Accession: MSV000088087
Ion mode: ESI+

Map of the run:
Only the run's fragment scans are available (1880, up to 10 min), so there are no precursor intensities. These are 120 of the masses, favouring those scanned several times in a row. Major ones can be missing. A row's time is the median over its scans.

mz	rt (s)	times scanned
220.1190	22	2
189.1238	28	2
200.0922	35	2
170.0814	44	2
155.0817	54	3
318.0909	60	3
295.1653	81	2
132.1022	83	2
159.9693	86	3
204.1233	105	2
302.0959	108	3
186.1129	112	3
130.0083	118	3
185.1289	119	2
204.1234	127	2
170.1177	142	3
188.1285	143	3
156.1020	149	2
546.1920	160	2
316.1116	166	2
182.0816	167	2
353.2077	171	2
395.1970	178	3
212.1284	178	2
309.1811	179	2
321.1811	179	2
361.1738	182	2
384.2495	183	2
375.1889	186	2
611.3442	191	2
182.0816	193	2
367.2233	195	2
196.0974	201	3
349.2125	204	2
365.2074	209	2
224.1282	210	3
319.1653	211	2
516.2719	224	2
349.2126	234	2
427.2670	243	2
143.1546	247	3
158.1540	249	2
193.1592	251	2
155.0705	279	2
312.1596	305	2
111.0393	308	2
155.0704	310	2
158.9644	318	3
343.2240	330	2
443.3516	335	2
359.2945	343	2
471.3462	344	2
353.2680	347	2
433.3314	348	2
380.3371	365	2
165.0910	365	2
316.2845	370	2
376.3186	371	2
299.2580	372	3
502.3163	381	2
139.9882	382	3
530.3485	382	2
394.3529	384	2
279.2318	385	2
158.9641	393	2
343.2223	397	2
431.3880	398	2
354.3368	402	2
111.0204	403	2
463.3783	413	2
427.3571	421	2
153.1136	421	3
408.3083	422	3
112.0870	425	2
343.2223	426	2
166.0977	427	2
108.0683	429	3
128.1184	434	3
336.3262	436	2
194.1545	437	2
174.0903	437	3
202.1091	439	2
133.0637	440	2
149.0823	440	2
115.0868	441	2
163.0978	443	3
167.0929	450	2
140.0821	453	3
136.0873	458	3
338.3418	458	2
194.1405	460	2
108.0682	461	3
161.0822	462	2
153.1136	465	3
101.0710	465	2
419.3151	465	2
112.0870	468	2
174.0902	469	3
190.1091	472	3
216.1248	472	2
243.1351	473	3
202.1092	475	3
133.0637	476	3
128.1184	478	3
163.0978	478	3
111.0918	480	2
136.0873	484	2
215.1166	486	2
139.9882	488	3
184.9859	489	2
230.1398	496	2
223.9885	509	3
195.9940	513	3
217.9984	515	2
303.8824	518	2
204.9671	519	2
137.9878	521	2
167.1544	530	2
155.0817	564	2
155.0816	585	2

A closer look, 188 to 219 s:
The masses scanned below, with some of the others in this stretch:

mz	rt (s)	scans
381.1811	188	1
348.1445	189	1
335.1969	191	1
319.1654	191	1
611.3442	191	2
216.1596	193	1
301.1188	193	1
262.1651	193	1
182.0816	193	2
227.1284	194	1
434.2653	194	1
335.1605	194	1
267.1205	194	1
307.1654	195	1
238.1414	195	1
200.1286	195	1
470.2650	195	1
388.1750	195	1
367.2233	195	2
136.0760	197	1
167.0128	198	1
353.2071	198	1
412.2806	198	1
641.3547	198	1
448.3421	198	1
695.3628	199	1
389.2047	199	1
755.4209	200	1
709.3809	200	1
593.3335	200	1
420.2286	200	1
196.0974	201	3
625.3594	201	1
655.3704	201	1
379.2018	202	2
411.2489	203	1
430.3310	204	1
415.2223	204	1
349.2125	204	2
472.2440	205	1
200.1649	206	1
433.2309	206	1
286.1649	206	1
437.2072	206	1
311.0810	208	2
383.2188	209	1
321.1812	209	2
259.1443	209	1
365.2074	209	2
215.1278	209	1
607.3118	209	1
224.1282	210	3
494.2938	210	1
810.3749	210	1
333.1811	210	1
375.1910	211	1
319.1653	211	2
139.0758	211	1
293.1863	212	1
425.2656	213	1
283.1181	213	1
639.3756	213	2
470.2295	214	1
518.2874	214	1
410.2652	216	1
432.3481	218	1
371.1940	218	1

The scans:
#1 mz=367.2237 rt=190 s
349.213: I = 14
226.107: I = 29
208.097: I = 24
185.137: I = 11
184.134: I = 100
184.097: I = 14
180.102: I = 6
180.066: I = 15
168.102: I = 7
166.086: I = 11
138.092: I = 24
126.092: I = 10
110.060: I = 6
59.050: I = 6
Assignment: Mass differences fit H2O to 349.213. Ranked ion formulas (unconfirmed): C19H31N2O5+, score 0.75. The first would be C19H30N2O5 as [M+H]+. Assuming C19H31N2O5+: assigned ions: 349.213 C19H29N2O4+, 226.107 C11H16NO4+, 208.097 C11H14NO3+, 184.134 C10H18NO2+, 184.097 C9H14NO3+, 180.102 C10H14NO2+, 180.066 C9H10NO3+, 168.102 C9H14NO2+, 166.086 C9H12NO2+, 138.092 C8H12NO+, 126.092 C7H12NO+, 110.060 C6H8NO+, 59.050 C3H7O+. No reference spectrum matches.

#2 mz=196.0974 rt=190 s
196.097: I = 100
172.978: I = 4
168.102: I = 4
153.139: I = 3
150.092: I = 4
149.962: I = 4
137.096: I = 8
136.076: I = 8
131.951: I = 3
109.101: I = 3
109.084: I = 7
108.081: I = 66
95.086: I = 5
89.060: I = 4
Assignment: Ion formula probably C10H14NO3+. May be an in-source fragment.
Assigned peaks:
  196.097 C10H14NO3+ (precursor)
  168.102 C9H14NO2+ (CO lost)
  150.092 C9H12NO+ (CH2O2 lost)
  137.096 C9H13O+ (CHNO2 lost)
  136.076 C8H10NO+ (C2H4O2 lost)
  109.101 C8H13+ (C2HNO3 lost)
  108.081 C7H10N+ (C3H4O3 lost)
  95.086 C7H11+ (C3H3NO3 lost)
  89.060 C4H9O2+ (C6H5NO lost)

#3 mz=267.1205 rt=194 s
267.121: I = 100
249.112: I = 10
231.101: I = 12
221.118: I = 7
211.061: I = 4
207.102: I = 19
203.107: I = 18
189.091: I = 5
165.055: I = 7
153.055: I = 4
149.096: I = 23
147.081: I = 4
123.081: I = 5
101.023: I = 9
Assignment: Likely formula C12H20O5 ([M+Na]+, ion C12H20NaO5+). This ion alone may not settle the call.
Assigned peaks:
  267.121 C12H20NaO5+ (precursor)
  207.102 C12H15O3+
  189.091 C12H13O2+
  165.055 C9H9O3+
  153.055 C8H9O3+
  149.096 C10H13O+
  147.081 C10H11O+
  123.081 C8H11O+ (C4H9NaO4 lost)
  101.023 C4H5O3+ (C8H15NaO2 lost)

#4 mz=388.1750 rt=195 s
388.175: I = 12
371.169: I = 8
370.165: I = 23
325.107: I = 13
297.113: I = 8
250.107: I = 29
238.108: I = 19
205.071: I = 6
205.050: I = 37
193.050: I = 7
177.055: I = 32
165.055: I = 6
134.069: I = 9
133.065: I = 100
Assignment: Ion formula probably C21H26NO6+.
Assigned peaks:
  388.175 C21H26NO6+ (precursor)
  370.165 C21H24NO5+ (H2O lost)
  325.107 C19H17O5+
  297.113 C18H17O4+ (C3H9NO2 lost)
  250.107 C13H16NO4+ (C8H10O2 lost)
  238.108 C12H16NO4+ (C9H10O2 lost)
  205.071 C8H13O6+ (C13H13N lost)
  205.050 C11H9O4+ (C10H17NO2 lost)
  193.050 C10H9O4+ (C11H17NO2 lost)
  177.055 C10H9O3+
  165.055 C9H9O3+
  133.065 C9H9O+

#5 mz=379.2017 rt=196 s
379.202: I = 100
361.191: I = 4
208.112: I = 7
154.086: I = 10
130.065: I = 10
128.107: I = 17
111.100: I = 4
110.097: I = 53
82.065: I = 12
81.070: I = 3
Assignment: Likely formula C23H26N2O3 ([M+H]+, ion C23H27N2O3+).
Chance of each structure for C23H26N2O3 [M+H]+:
  4R-Hydroxy solifenacin, O=C(OC1CN2CCC1CC2)N1CC(O)c2ccccc2C1c1ccccc1 44%
  O=C(OC1CC2CCN1CC2)N1CC(O)c2ccccc2C1c1ccccc1 7%
  O=C(OC1CN2CCC1CC2)N1CCc2ccccc2C1(O)c1ccccc1 6%
  other 43%
Assigned peaks:
  379.202 C23H27N2O3+ (precursor)
  361.191 C23H25N2O2+ (H2O lost)
  208.112 C15H14N+ (C8H13NO3 lost)
  154.086 C8H12NO2+
  130.065 C9H8N+
  128.107 C7H14NO+
  110.097 C7H12N+
  82.065 C5H8N+
  81.070 C6H9+

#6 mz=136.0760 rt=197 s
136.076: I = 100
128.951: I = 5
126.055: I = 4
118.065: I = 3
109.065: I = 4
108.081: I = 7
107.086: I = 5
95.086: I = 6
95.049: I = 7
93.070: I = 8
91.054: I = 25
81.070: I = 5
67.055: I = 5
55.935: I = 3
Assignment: Composition C8H10NO+; not identified further.
Assigned peaks:
  136.076 C8H10NO+ (precursor)
  118.065 C8H8N+ (H2O lost)
  109.065 C7H9O+ (HCN lost)
  108.081 C7H10N+ (CO lost)
  95.049 C6H7O+ (C2H3N lost)
  93.070 C7H9+ (HNCO lost)
  91.054 C7H7+ (CH3NO lost)
  81.070 C6H9+ (C2HNO lost)
  67.055 C5H7+ (C3H3NO lost)

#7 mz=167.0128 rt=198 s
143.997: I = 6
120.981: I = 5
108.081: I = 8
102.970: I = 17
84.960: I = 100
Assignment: Likely inorganic or metal-containing ion.

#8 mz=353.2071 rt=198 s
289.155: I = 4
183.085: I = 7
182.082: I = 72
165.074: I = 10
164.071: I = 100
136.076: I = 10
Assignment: Ion formula probably C18H29N2O5+.
Assigned peaks:
  289.155 C16H21N2O3+
  182.082 C9H12NO3+ (C9H17NO2 lost)
  164.071 C9H10NO2+ (C9H19NO3 lost)
  136.076 C8H10NO+

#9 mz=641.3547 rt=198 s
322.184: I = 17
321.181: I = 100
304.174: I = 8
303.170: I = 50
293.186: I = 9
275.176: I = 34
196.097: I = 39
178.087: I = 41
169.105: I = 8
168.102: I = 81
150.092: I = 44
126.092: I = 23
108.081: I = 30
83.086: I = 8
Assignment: Ion formula probably C34H49N4O8+. This ion alone may not settle the call.
Assigned peaks:
  321.181 C17H25N2O4+
  303.170 C17H23N2O3+
  293.186 C16H25N2O3+
  275.176 C16H23N2O2+
  196.097 C10H14NO3+
  178.087 C10H12NO2+
  168.102 C9H14NO2+
  150.092 C9H12NO+
  126.092 C7H12NO+
  108.081 C7H10N+
  83.086 C6H11+

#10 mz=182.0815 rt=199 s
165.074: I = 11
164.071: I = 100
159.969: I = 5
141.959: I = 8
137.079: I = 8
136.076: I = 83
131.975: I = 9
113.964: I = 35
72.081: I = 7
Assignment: Likely formula C9H11NO3 ([M+H]+, ion C9H12NO3+).
Assigned peaks:
  164.071 C9H10NO2+ (H2O lost)
  136.076 C8H10NO+ (CH2O2 lost)

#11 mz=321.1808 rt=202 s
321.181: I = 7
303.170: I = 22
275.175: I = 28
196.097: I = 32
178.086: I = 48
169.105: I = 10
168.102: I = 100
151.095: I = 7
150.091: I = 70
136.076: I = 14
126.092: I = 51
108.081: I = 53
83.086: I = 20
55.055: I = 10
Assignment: Composition C17H25N2O4+; not identified further.
Assigned peaks:
  321.181 C17H25N2O4+ (precursor)
  303.170 C17H23N2O3+ (H2O lost)
  275.175 C16H23N2O2+ (CH2O2 lost)
  196.097 C10H14NO3+ (C7H11NO lost)
  178.086 C10H12NO2+ (C7H13NO2 lost)
  168.102 C9H14NO2+ (C8H11NO2 lost)
  150.091 C9H12NO+ (C8H13NO3 lost)
  136.076 C8H10NO+ (C9H15NO3 lost)
  126.092 C7H12NO+ (C10H13NO3 lost)
  108.081 C7H10N+
  83.086 C6H11+
  55.055 C4H7+

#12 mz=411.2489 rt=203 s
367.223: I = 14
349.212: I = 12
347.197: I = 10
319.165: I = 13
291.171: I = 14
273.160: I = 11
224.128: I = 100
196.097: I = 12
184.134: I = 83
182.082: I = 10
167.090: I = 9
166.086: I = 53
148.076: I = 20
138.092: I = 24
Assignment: Ion formula probably C21H35N2O6+. This ion alone may not settle the call.
Assigned peaks:
  367.223 C19H31N2O5+ (C2H4O lost)
  349.212 C19H29N2O4+ (C2H6O2 lost)
  347.197 C19H27N2O4+
  291.171 C16H23N2O3+ (C5H12O3 lost)
  224.128 C12H18NO3+ (C9H17NO3 lost)
  196.097 C10H14NO3+
  184.134 C10H18NO2+
  182.082 C9H12NO3+
  166.086 C9H12NO2+
  148.076 C9H10NO+
  138.092 C8H12NO+

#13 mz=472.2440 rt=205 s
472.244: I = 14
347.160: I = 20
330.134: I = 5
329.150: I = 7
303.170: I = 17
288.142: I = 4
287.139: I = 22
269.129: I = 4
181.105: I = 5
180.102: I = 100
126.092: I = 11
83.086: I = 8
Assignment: Composition C25H34N3O6+; not identified further.
Assigned peaks:
  472.244 C25H34N3O6+ (precursor)
  347.160 C18H23N2O5+ (C7H11NO lost)
  330.134 C18H20NO5+ (C7H14N2O lost)
  329.150 C18H21N2O4+ (C7H13NO2 lost)
  303.170 C17H23N2O3+ (C8H11NO3 lost)
  287.139 C16H19N2O3+ (C9H15NO3 lost)
  269.129 C16H17N2O2+
  180.102 C10H14NO2+
  126.092 C7H12NO+
  83.086 C6H11+

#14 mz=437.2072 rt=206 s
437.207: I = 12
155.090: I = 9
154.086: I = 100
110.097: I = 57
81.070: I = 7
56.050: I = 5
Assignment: Ion formula probably C25H29N2O5+.
Assigned peaks:
  437.207 C25H29N2O5+ (precursor)
  154.086 C8H12NO2+
  110.097 C7H12N+
  81.070 C6H9+
  56.050 C3H6N+

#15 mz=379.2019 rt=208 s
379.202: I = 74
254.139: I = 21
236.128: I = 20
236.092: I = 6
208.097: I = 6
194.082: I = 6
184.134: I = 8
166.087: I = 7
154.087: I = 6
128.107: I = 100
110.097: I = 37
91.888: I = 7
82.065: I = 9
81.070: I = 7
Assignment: Ion formula probably C23H27N2O3+.
Chance of each structure for C23H26N2O3 [M+H]+:
  4R-Hydroxy solifenacin, O=C(OC1CN2CCC1CC2)N1CC(O)c2ccccc2C1c1ccccc1 14%
  O=C(OC1CN2CCC1CC2)N1CCc2ccccc2C1(O)c1ccccc1 7%
  CC(=O)c1cccc(NC(C(=O)OC2CN3CCC2CC3)c2ccccc2)c1 5%
  other 74%
Assigned peaks:
  379.202 C23H27N2O3+ (precursor)
  236.128 C13H18NO3+ (C10H9N lost)
  208.097 C11H14NO3+ (C12H13N lost)
  194.082 C10H12NO3+ (C13H15N lost)
  184.134 C10H18NO2+ (C13H9NO lost)
  166.087 C9H12NO2+
  154.087 C8H12NO2+
  128.107 C7H14NO+
  110.097 C7H12N+
  82.065 C5H8N+
  81.070 C6H9+

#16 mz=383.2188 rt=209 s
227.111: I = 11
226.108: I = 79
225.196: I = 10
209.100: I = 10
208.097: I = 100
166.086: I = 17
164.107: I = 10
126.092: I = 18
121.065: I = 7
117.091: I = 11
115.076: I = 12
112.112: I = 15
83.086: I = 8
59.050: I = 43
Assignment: By mass alone: 164.107 C10H14NO+, 126.092 C7H12NO+, 121.065 C8H9O+, 117.091 C6H13O2+, 115.076 C6H11O2+, 112.112 C7H14N+, 83.086 C6H11+, 59.050 C3H7O+. Ranked ion formulas (unconfirmed): C19H31N2O6+, score 0.08. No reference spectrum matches.

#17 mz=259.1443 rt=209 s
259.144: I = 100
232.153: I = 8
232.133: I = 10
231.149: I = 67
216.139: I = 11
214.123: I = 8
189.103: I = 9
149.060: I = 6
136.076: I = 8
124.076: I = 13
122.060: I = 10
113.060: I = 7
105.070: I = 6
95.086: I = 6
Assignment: Ion formula probably C15H19N2O2+.
Assigned peaks:
  259.144 C15H19N2O2+ (precursor)
  232.133 C14H18NO2+ (HCN lost)
  231.149 C14H19N2O+ (CO lost)
  216.139 C14H18NO+ (HNCO lost)
  214.123 C14H16NO+ (CH3NO lost)
  189.103 C11H13N2O+ (C4H6O lost)
  149.060 C9H9O2+ (C6H10N2 lost)
  136.076 C8H10NO+ (C7H9NO lost)
  124.076 C7H10NO+ (C8H9NO lost)
  122.060 C7H8NO+ (C8H11NO lost)
  113.060 C6H9O2+ (C9H10N2 lost)
  105.070 C8H9+ (C7H10N2O2 lost)
  95.086 C7H11+ (C8H8N2O2 lost)

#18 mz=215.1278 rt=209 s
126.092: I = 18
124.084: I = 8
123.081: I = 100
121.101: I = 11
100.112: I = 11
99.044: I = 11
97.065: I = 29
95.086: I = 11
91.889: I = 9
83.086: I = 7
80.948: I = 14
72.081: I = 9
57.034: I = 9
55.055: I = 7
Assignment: Likely formula C11H18O4 ([M+H]+, ion C11H19O4+).
Chance of each structure for C11H18O4 [M+H]+:
  COC1OC2(C)CC3CCCCC31OO2 12%
  other 88%
Assigned peaks:
  123.081 C8H11O+ (C3H8O3 lost)
  121.101 C9H13+ (C2H6O4 lost)
  99.044 C5H7O2+ (C6H12O2 lost)
  97.065 C6H9O+ (C5H10O3 lost)
  95.086 C7H11+ (C4H8O4 lost)
  83.086 C6H11+ (C5H8O4 lost)
  57.034 C3H5O+ (C8H14O3 lost)
  55.055 C4H7+ (C7H12O4 lost)

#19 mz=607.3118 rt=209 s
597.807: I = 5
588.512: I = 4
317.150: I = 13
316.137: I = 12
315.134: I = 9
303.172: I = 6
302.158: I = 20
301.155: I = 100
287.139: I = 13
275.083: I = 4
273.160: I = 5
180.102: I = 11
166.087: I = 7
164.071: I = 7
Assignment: Likely formula C33H42N4O7 ([M+H]+, ion C33H43N4O7+). Class: Tetrapyrroles and derivatives.
Assigned peaks:
  317.150 C17H21N2O4+
  316.137 C12H20N4O6+•
  315.134 C17H19N2O4+
  301.155 C17H21N2O3+
  287.139 C16H19N2O3+
  275.083 C17H11N2O2+
  273.160 C16H21N2O2+
  180.102 C10H14NO2+
  166.087 C9H12NO2+
  164.071 C9H10NO2+

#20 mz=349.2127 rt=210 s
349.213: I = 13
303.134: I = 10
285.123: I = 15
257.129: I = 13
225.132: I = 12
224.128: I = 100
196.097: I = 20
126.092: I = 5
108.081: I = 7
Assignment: Ion formula probably C19H29N2O4+. This ion alone may not settle the call.
Assigned peaks:
  349.213 C19H29N2O4+ (precursor)
  224.128 C12H18NO3+ (C7H11NO lost)
  196.097 C10H14NO3+ (C9H15NO lost)
  126.092 C7H12NO+
  108.081 C7H10N+

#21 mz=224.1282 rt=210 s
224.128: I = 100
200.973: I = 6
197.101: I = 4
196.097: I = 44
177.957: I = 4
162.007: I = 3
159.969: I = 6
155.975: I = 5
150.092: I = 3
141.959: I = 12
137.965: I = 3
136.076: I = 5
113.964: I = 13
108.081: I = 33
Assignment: Ion formula probably C12H18NO3+.
Assigned peaks:
  224.128 C12H18NO3+ (precursor)
  196.097 C10H14NO3+ (C2H4 lost)
  150.092 C9H12NO+ (C3H6O2 lost)
  136.076 C8H10NO+ (C4H8O2 lost)
  108.081 C7H10N+ (C5H8O3 lost)

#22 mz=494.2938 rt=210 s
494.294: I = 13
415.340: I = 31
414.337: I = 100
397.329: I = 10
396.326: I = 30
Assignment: Likely formula C27H43NO5S ([M+H]+, ion C27H44NO5S+).
Assigned peaks:
  494.294 C27H44NO5S+ (precursor)
  414.337 C27H44NO2+ (SO3 lost)
  396.326 C27H42NO+ (H2O4S lost)

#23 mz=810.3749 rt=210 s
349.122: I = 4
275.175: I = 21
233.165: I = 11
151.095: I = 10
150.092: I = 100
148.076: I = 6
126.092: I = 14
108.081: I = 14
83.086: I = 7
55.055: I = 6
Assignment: By mass alone: 150.092 C9H12NO+, 126.092 C7H12NO+, 108.081 C7H10N+, 83.086 C6H11+, 55.055 C4H7+. No confident formula. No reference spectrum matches.

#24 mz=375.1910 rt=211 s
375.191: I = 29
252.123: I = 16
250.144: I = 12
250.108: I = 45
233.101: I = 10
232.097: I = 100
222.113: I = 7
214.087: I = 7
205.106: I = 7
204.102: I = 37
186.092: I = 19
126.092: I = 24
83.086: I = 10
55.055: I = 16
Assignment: By mass alone: 126.092 C7H12NO+, 83.086 C6H11+, 55.055 C4H7+. Ranked ion formulas (unconfirmed): C20H27N2O5+, score 0.48. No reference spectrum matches.

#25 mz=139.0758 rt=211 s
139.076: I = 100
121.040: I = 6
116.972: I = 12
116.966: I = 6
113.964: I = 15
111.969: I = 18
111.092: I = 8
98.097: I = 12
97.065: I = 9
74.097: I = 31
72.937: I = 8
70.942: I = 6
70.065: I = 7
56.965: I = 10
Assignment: Mass differences fit C2H2O to 97.065. By mass alone: 97.065 C6H9O+, 74.097 C4H12N+, 70.065 C4H8N+. No confident formula. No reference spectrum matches.

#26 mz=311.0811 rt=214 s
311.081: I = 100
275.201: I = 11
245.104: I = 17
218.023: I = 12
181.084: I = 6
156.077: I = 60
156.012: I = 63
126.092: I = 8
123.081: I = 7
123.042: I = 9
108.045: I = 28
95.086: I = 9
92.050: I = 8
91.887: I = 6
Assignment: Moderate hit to Sulfadimethoxine, COc1cc(NS(=O)(=O)c2ccc(N)cc2)nc(OC)n1; C12H14N4O4S as [M+H]+. The formula is firmer than the structure. The spectrum does not separate it from Sulfadoxine (COc1ncnc(NS(=O)(=O)c2ccc(N)cc2)c1OC).
Assigned peaks:
  311.081 C12H15N4O4S+ (precursor)
  245.104 C12H13N4O2+ (H2O2S lost)
  218.023 C6H8N3O4S+ (C6H7N lost)
  156.077 C6H10N3O2+ (C6H5NO2S lost)
  156.012 C6H6NO2S+ (C6H9N3O2 lost)
  108.045 C6H6NO+
  92.050 C6H6N+

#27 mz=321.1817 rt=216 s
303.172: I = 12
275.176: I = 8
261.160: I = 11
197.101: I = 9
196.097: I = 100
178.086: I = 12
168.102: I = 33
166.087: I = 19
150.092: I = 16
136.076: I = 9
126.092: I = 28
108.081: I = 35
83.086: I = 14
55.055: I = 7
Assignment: Ion formula probably C17H25N2O4+.
Assigned peaks:
  303.172 C17H23N2O3+ (H2O lost)
  275.176 C16H23N2O2+ (CH2O2 lost)
  261.160 C15H21N2O2+ (C2H4O2 lost)
  196.097 C10H14NO3+ (C7H11NO lost)
  178.086 C10H12NO2+ (C7H13NO2 lost)
  168.102 C9H14NO2+ (C8H11NO2 lost)
  166.087 C9H12NO2+ (C8H13NO2 lost)
  150.092 C9H12NO+ (C8H13NO3 lost)
  136.076 C8H10NO+ (C9H15NO3 lost)
  126.092 C7H12NO+ (C10H13NO3 lost)
  108.081 C7H10N+
  83.086 C6H11+
  55.055 C4H7+

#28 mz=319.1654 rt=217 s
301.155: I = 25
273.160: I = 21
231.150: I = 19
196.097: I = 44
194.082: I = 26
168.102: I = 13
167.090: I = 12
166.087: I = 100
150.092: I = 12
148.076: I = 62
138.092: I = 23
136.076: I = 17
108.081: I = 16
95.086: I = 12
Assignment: Composition C17H23N2O4+; not identified further.
Assigned peaks:
  301.155 C17H21N2O3+ (H2O lost)
  273.160 C16H21N2O2+ (CH2O2 lost)
  231.150 C14H19N2O+ (C3H4O3 lost)
  196.097 C10H14NO3+ (C7H9NO lost)
  194.082 C10H12NO3+ (C7H11NO lost)
  168.102 C9H14NO2+ (C8H9NO2 lost)
  166.087 C9H12NO2+ (C8H11NO2 lost)
  150.092 C9H12NO+ (C8H11NO3 lost)
  148.076 C9H10NO+ (C8H13NO3 lost)
  138.092 C8H12NO+ (C9H11NO3 lost)
  136.076 C8H10NO+ (C9H13NO3 lost)
  108.081 C7H10N+
  95.086 C7H11+

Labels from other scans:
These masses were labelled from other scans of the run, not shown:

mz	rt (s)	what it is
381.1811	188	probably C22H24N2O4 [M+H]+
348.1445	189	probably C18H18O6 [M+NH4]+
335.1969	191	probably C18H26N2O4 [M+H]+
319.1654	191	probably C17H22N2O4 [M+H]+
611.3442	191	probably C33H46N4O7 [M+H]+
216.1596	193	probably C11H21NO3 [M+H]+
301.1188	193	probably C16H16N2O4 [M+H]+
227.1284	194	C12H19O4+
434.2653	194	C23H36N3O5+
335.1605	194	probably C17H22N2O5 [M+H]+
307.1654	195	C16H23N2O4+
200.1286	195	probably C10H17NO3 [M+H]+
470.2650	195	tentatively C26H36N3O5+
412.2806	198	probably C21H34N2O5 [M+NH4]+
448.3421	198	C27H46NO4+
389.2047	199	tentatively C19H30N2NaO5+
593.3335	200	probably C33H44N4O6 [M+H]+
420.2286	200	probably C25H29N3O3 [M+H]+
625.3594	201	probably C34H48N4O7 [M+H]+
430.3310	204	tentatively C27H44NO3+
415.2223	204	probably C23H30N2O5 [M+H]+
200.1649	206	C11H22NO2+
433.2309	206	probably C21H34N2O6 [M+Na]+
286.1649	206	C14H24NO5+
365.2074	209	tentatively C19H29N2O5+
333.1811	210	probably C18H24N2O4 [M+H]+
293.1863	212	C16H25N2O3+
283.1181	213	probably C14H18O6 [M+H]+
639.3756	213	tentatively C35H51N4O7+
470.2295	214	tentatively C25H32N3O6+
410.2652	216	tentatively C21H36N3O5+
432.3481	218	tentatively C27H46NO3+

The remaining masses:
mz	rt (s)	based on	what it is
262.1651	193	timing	probably [M+NH4]+ of the molecule that gives 267.1205 (C12H20O5)
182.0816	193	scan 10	probably C9H11NO3 [M+H]+
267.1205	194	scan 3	probably C12H20O5 [M+Na]+
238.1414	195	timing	probably [M+Na]+ of the molecule that gives 216.1596 (C11H21NO3)
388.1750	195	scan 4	tentatively C21H26NO6+
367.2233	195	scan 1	unknown
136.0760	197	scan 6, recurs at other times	C8H10NO+ (perhaps background, or a peak's tail)
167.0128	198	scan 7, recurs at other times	probably an inorganic or metal-containing ion (perhaps background, or a peak's tail)
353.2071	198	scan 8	tentatively C18H29N2O5+
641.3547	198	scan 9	tentatively C34H49N4O8+
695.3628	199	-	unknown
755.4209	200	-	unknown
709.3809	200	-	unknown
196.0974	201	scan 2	tentatively C10H14NO3+
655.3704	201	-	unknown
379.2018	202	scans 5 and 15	probably C23H26N2O3 [M+H]+
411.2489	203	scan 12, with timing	probably [M+H]+ of the molecule that gives 433.2309 (C21H34N2O6)
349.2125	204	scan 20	tentatively C19H29N2O4+
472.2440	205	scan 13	C25H34N3O6+
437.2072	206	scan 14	tentatively C25H29N2O5+
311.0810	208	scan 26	tentatively Sulfadimethoxine or an isomer, C12H14N4O4S [M+H]+, often an added standard
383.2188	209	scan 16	unknown
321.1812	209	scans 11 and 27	C17H25N2O4+
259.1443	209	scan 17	tentatively C15H19N2O2+
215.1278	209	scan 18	probably C11H18O4 [M+H]+
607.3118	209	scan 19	probably C33H42N4O7 [M+H]+
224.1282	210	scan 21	tentatively C12H18NO3+
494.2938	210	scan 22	probably C27H43NO5S [M+H]+
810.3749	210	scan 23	unknown
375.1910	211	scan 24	unknown
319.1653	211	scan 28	C17H23N2O4+
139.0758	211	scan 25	unknown
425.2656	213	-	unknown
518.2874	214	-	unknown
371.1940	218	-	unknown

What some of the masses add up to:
- At 193 s, 2 masses probably come from one molecule, C11H21NO3: 216.1596 [M+H]+ and 238.1414 [M+Na]+.
- At 194 s, 2 masses probably come from one molecule, C12H20O5: 267.1205 [M+Na]+ and 262.1651 [M+NH4]+.
- At 206 s, 2 masses probably come from one molecule, C21H34N2O6: 433.2309 [M+Na]+ and 411.2489 [M+H]+.